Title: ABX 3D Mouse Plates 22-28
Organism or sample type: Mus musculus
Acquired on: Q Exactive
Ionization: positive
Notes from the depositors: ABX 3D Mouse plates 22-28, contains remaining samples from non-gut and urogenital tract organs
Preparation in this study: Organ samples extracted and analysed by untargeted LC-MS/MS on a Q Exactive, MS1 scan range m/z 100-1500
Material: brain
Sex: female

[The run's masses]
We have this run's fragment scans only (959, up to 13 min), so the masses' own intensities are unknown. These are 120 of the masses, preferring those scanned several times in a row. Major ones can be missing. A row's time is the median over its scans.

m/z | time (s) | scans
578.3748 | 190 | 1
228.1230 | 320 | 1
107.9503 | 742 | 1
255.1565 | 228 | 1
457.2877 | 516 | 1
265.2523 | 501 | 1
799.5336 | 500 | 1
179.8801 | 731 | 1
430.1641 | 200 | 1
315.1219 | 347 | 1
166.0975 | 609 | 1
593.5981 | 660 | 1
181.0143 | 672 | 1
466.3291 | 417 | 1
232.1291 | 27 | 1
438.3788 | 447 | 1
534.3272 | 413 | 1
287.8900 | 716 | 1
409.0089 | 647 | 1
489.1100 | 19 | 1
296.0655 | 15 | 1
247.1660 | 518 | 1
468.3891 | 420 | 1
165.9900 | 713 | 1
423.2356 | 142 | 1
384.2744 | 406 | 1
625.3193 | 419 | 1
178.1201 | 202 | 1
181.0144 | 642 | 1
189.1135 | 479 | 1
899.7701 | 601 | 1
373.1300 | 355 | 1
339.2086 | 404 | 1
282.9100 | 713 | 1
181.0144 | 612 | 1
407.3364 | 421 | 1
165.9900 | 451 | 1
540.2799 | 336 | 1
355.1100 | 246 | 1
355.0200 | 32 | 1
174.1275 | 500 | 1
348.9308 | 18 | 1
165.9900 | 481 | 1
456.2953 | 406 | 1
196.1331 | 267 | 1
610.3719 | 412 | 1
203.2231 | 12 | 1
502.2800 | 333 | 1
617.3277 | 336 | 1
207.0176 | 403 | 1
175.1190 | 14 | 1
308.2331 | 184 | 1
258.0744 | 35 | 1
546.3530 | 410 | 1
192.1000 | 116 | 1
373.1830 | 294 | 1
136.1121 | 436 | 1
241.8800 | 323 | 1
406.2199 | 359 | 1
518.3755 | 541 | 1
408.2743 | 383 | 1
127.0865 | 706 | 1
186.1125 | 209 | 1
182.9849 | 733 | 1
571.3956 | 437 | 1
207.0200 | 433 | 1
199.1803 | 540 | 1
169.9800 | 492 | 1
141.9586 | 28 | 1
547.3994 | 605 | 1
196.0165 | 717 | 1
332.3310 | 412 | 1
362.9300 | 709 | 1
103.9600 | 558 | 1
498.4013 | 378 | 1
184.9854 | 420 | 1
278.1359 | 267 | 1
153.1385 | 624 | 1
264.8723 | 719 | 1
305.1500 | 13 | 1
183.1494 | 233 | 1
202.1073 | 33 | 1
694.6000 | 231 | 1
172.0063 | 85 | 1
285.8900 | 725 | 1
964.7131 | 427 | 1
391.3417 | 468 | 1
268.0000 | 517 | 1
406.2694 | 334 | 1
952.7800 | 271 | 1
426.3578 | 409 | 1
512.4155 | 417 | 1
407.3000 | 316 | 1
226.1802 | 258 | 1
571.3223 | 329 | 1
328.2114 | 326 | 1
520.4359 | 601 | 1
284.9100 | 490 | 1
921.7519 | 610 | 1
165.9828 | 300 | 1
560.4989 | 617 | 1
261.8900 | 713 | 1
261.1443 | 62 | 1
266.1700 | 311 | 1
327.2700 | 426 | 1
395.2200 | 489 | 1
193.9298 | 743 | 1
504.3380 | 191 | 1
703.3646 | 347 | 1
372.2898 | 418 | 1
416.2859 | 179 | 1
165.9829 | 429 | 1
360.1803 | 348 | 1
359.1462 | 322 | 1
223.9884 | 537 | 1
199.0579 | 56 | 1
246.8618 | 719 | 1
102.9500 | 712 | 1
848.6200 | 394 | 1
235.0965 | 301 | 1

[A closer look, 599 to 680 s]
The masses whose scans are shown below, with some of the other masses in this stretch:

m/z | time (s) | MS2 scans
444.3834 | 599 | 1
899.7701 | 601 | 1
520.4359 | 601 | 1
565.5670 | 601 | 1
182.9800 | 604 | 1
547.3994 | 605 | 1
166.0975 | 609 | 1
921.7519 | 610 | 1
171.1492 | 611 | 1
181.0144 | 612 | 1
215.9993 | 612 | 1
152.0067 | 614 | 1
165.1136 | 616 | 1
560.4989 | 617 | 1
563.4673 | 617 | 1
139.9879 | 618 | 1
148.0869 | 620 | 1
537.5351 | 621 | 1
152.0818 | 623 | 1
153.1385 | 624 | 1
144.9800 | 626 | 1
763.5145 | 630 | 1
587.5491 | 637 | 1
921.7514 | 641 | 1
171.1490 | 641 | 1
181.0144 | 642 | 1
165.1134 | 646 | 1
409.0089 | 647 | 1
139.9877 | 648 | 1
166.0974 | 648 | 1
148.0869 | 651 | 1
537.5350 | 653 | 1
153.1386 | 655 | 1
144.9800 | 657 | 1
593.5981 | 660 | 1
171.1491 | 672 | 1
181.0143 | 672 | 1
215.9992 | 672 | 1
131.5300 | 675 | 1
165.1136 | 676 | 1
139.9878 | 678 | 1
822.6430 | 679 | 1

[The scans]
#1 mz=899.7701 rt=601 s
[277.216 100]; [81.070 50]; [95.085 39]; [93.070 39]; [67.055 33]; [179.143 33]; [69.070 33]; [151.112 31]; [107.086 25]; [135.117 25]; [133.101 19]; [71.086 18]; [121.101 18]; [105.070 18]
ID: Best ion formula, uncertain: C57H103O7+. This ion alone may not settle the call. Estimated probability 0.71.
Assigned peaks: m/z 67.055 C5H7+; m/z 69.070 C5H9+; m/z 71.086 C5H11+; m/z 81.070 C6H9+; m/z 93.070 C7H9+; m/z 95.085 C7H11+; m/z 105.070 C8H9+; m/z 107.086 C8H11+; m/z 121.101 C9H13+; m/z 133.101 C10H13+; m/z 135.117 C10H15+; m/z 151.112 C10H15O+; m/z 179.143 C12H19O+; m/z 277.216 C18H29O2+

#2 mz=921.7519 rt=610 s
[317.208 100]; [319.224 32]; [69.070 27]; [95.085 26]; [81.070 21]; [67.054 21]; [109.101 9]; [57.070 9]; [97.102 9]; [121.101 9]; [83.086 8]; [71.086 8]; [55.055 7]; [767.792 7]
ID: Best ion formula, uncertain: C57H102NaO7+.
Assigned peaks: m/z 55.055 C4H7+; m/z 57.070 C4H9+; m/z 67.054 C5H7+; m/z 69.070 C5H9+; m/z 71.086 C5H11+; m/z 81.070 C6H9+; m/z 83.086 C6H11+; m/z 95.085 C7H11+; m/z 97.102 C7H13+; m/z 109.101 C8H13+; m/z 121.101 C9H13+; m/z 317.208 C18H30NaO3+; m/z 319.224 C18H32NaO3+

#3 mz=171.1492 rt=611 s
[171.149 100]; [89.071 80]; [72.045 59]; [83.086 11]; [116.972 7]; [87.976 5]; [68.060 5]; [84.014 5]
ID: C9H19N2O+; most likely C9H18N2O as [M+H]+. No structure assigned. Estimated probability 0.89.
Candidates for C9H18N2O [M+H]+, with the chance of each: 0.19 3-Cyclohexyl-1,1-dimethylurea, CN(C)C(=O)NC1CCCCC1; 0.81 not listed
Assigned peaks: m/z 72.045 C3H6NO+; m/z 83.086 C6H11+; m/z 89.071 C3H9N2O+; m/z 171.149 C9H19N2O+ precursor

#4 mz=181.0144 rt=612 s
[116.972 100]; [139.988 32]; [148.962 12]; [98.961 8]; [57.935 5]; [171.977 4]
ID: Likely inorganic or metal-containing ion. Estimated probability 0.80.

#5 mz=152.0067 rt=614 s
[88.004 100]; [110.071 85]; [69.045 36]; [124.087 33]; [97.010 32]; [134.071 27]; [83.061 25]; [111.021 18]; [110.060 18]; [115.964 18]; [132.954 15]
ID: Unknown.

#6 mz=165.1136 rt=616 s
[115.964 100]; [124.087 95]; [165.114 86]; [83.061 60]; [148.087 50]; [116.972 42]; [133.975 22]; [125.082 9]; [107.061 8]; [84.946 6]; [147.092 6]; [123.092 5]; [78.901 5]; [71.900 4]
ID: Best ion formula, uncertain: C8H13N4+. Estimated probability 0.88.
Assigned peaks: m/z 83.061 C4H7N2+; m/z 107.061 C6H7N2+; m/z 123.092 C7H11N2+; m/z 124.087 C6H10N3+; m/z 125.082 C5H9N4+; m/z 148.087 C8H10N3+; m/z 165.114 C8H13N4+ precursor

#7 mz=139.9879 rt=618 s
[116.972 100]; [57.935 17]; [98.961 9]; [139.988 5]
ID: Likely inorganic or metal-containing ion. Estimated probability 0.80.

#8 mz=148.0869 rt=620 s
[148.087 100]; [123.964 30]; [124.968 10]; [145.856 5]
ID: Composition C8H10N3+; not identified further. A better scan would help confirm this.

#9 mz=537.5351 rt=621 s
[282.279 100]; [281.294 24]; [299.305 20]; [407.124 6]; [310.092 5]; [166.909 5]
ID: [M+H]+ of C34H68N2O2; probably N-[2-(hexadecanoylamino)ethyl]hexadecanamide, CCCCCCCCCCCCCCCC(=O)NCCNC(=O)CCCCCCCCCCCCCCC or a near isomer. Estimated probability 0.72. Class: Fatty Acyls.
Assigned peaks: m/z 281.294 C18H37N2+; m/z 282.279 C18H36NO+; m/z 299.305 C18H39N2O+

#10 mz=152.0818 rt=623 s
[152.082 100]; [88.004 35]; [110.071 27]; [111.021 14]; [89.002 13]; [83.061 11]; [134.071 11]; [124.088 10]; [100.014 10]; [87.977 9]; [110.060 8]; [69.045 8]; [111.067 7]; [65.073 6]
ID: C7H10N3O+; most likely C7H9N3O as [M+H]+. No structure assigned.

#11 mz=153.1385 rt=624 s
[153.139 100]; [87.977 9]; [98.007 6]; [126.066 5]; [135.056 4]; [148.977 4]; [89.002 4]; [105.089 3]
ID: Best ion formula, uncertain: C9H17N2+. A better scan would help confirm this.

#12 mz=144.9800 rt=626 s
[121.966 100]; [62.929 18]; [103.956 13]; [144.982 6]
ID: Likely inorganic or metal-containing ion. A better scan would help confirm this. Estimated probability 0.78.

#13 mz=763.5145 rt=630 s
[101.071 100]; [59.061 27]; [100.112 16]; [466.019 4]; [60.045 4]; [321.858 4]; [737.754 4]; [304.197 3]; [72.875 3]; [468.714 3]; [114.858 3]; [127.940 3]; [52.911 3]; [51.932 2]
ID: Small ions: 101.071 C4H9N2O+, 100.112 C6H14N+, 59.061 C2H7N2+.

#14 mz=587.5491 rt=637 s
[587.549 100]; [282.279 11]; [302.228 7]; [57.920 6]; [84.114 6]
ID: Composition C36H72N2NaO2+; not identified further. This ion alone may not settle the call.

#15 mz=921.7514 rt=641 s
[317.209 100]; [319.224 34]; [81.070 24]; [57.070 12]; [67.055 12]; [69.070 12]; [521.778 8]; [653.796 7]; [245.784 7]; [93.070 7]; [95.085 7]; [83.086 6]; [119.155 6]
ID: Best ion formula, uncertain: C57H102NaO7+.
Assigned peaks: m/z 57.070 C4H9+; m/z 67.055 C5H7+; m/z 69.070 C5H9+; m/z 81.070 C6H9+; m/z 83.086 C6H11+; m/z 93.070 C7H9+; m/z 95.085 C7H11+; m/z 317.209 C18H30NaO3+; m/z 319.224 C18H32NaO3+

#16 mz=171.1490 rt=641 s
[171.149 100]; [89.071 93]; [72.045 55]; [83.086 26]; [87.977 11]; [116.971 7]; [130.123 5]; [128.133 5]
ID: C9H19N2O+; most likely C9H18N2O as [M+H]+. No structure assigned. Estimated probability 0.89.
Candidates for C9H18N2O [M+H]+, with the chance of each: 0.19 3-Cyclohexyl-1,1-dimethylurea, CN(C)C(=O)NC1CCCCC1; 0.81 not listed
Assigned peaks: m/z 72.045 C3H6NO+; m/z 83.086 C6H11+; m/z 89.071 C3H9N2O+; m/z 130.123 C7H16NO+; m/z 171.149 C9H19N2O+ precursor

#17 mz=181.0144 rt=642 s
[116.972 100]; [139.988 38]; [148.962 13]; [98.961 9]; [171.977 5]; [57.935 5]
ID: Likely inorganic or metal-containing ion. Estimated probability 0.80.

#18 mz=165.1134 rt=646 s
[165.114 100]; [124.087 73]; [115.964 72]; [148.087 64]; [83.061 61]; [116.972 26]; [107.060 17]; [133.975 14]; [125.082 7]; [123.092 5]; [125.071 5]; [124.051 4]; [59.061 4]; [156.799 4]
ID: Best ion formula, uncertain: C8H13N4+. Estimated probability 0.88.
Assigned peaks: m/z 59.061 C2H7N2+; m/z 83.061 C4H7N2+; m/z 107.060 C6H7N2+; m/z 123.092 C7H11N2+; m/z 124.087 C6H10N3+; m/z 125.082 C5H9N4+; m/z 148.087 C8H10N3+; m/z 165.114 C8H13N4+ precursor

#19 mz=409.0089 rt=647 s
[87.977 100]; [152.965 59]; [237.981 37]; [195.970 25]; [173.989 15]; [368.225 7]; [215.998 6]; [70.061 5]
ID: Likely inorganic or metal-containing ion. Estimated probability 0.80.

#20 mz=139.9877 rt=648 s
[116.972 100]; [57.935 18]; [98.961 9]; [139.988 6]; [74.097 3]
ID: Likely inorganic or metal-containing ion. Estimated probability 0.80.

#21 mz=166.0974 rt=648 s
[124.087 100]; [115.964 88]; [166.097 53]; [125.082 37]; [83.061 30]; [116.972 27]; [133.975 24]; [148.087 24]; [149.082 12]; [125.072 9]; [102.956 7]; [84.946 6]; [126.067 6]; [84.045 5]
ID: Composition C8H12N3O+; not identified further. A better scan would help confirm this.

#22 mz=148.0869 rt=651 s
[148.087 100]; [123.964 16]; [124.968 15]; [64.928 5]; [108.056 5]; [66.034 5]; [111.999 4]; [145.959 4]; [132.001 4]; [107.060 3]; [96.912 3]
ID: Best ion formula, uncertain: C8H10N3+.

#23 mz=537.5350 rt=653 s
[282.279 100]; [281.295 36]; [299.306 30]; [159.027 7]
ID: [M+H]+ of C34H68N2O2; probably N-[2-(hexadecanoylamino)ethyl]hexadecanamide, CCCCCCCCCCCCCCCC(=O)NCCNC(=O)CCCCCCCCCCCCCCC or a near isomer. Estimated probability 0.73. Class: Fatty Acyls.
Assigned peaks: m/z 281.295 C18H37N2+; m/z 282.279 C18H36NO+; m/z 299.306 C18H39N2O+

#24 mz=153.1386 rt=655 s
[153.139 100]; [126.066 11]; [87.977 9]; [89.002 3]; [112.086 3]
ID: Best ion formula, uncertain: C9H17N2+. A better scan would help confirm this.

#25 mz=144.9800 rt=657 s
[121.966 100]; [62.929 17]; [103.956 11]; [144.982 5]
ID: Likely inorganic or metal-containing ion. A better scan would help confirm this. Estimated probability 0.78.

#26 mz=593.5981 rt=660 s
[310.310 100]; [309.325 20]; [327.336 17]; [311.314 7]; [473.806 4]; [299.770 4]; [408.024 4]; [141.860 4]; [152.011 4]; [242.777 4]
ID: [M+H]+ of C38H76N2O2; probably CCCCCCCCCCCCCCCCCC(=O)NCCNC(=O)CCCCCCCCCCCCCCCCC or a near isomer. Estimated probability 0.75.
Assigned peaks: m/z 309.325 C20H41N2+; m/z 310.310 C20H40NO+; m/z 327.336 C20H43N2O+

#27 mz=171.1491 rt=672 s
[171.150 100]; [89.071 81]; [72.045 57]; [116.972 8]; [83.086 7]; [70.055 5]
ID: [M+H]+ of C9H18N2O; best candidate, uncertain: 3-Cyclohexyl-1,1-dimethylurea, CN(C)C(=O)NC1CCCCC1. Estimated probability 0.66.
Candidates for C9H18N2O [M+H]+, with the chance of each: 0.66 3-Cyclohexyl-1,1-dimethylurea, CN(C)C(=O)NC1CCCCC1; 0.34 not listed
Assigned peaks: m/z 72.045 C3H6NO+; m/z 83.086 C6H11+; m/z 89.071 C3H9N2O+; m/z 171.150 C9H19N2O+ precursor

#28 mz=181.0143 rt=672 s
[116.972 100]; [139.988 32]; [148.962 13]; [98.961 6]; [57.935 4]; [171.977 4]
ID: Likely inorganic or metal-containing ion. Estimated probability 0.80.

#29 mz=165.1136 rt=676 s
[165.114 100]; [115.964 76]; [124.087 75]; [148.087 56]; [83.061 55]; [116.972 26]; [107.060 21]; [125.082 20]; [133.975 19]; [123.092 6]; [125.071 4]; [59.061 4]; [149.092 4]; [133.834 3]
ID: Best ion formula, uncertain: C8H13N4+. Estimated probability 0.88.
Assigned peaks: m/z 59.061 C2H7N2+; m/z 83.061 C4H7N2+; m/z 107.060 C6H7N2+; m/z 123.092 C7H11N2+; m/z 124.087 C6H10N3+; m/z 125.082 C5H9N4+; m/z 148.087 C8H10N3+; m/z 165.114 C8H13N4+ precursor

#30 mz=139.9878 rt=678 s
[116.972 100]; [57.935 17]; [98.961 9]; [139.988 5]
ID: Likely inorganic or metal-containing ion. Estimated probability 0.80.

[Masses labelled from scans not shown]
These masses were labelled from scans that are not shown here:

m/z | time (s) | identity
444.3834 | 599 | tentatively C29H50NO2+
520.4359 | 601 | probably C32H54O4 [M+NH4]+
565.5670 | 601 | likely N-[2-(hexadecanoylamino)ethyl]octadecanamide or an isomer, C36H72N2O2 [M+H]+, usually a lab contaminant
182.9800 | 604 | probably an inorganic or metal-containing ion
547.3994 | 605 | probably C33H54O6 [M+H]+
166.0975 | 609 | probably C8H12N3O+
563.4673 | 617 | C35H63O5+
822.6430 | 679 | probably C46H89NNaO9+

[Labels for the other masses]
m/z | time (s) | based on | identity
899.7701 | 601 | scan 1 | tentatively C57H103O7+
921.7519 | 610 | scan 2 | tentatively C57H102NaO7+
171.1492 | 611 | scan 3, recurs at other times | probably C9H18N2O [M+H]+ (perhaps background, or a peak's tail)
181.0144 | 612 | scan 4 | probably an inorganic or metal-containing ion
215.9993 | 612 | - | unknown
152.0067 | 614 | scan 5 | unknown
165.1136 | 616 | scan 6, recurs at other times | tentatively C8H13N4+ (perhaps background, or a peak's tail)
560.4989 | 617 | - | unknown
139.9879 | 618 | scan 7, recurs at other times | probably an inorganic or metal-containing ion (perhaps background, or a peak's tail)
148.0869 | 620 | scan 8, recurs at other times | probably C8H10N3+ (perhaps background, or a peak's tail)
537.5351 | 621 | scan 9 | likely N-[2-(hexadecanoylamino)ethyl]hexadecanamide or an isomer, C34H68N2O2 [M+H]+, usually a lab contaminant
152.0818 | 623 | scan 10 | probably C7H9N3O [M+H]+
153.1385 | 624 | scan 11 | tentatively C9H17N2+
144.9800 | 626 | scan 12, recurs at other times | probably an inorganic or metal-containing ion (perhaps background, or a peak's tail)
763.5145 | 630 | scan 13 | unknown
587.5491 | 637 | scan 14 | probably C36H72N2NaO2+
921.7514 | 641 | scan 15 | tentatively C57H102NaO7+
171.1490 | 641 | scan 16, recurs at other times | probably C9H18N2O [M+H]+ (perhaps background, or a peak's tail)
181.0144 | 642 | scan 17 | probably an inorganic or metal-containing ion
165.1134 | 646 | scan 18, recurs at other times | tentatively C8H13N4+ (perhaps background, or a peak's tail)
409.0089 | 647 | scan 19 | probably an inorganic or metal-containing ion
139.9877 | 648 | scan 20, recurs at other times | probably an inorganic or metal-containing ion (perhaps background, or a peak's tail)
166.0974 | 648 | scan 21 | probably C8H12N3O+
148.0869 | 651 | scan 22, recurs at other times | tentatively C8H10N3+ (perhaps background, or a peak's tail)
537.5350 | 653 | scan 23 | likely N-[2-(hexadecanoylamino)ethyl]hexadecanamide or an isomer, C34H68N2O2 [M+H]+, usually a lab contaminant
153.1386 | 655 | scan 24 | tentatively C9H17N2+
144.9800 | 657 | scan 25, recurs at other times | probably an inorganic or metal-containing ion (perhaps background, or a peak's tail)
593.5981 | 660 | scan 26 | likely CCCCCCCCCCCCCCCCCC(=O)NCCNC(=O)CCCCCCCCCCCCCCCCC or an isomer, C38H76N2O2 [M+H]+, usually a lab contaminant
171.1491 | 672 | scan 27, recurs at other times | tentatively 3-Cyclohexyl-1,1-dimethylurea, C9H18N2O [M+H]+ (perhaps background, or a peak's tail)
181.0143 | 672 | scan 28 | probably an inorganic or metal-containing ion
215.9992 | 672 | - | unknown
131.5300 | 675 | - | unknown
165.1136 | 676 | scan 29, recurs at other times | tentatively C8H13N4+ (perhaps background, or a peak's tail)
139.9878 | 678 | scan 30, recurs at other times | probably an inorganic or metal-containing ion (perhaps background, or a peak's tail)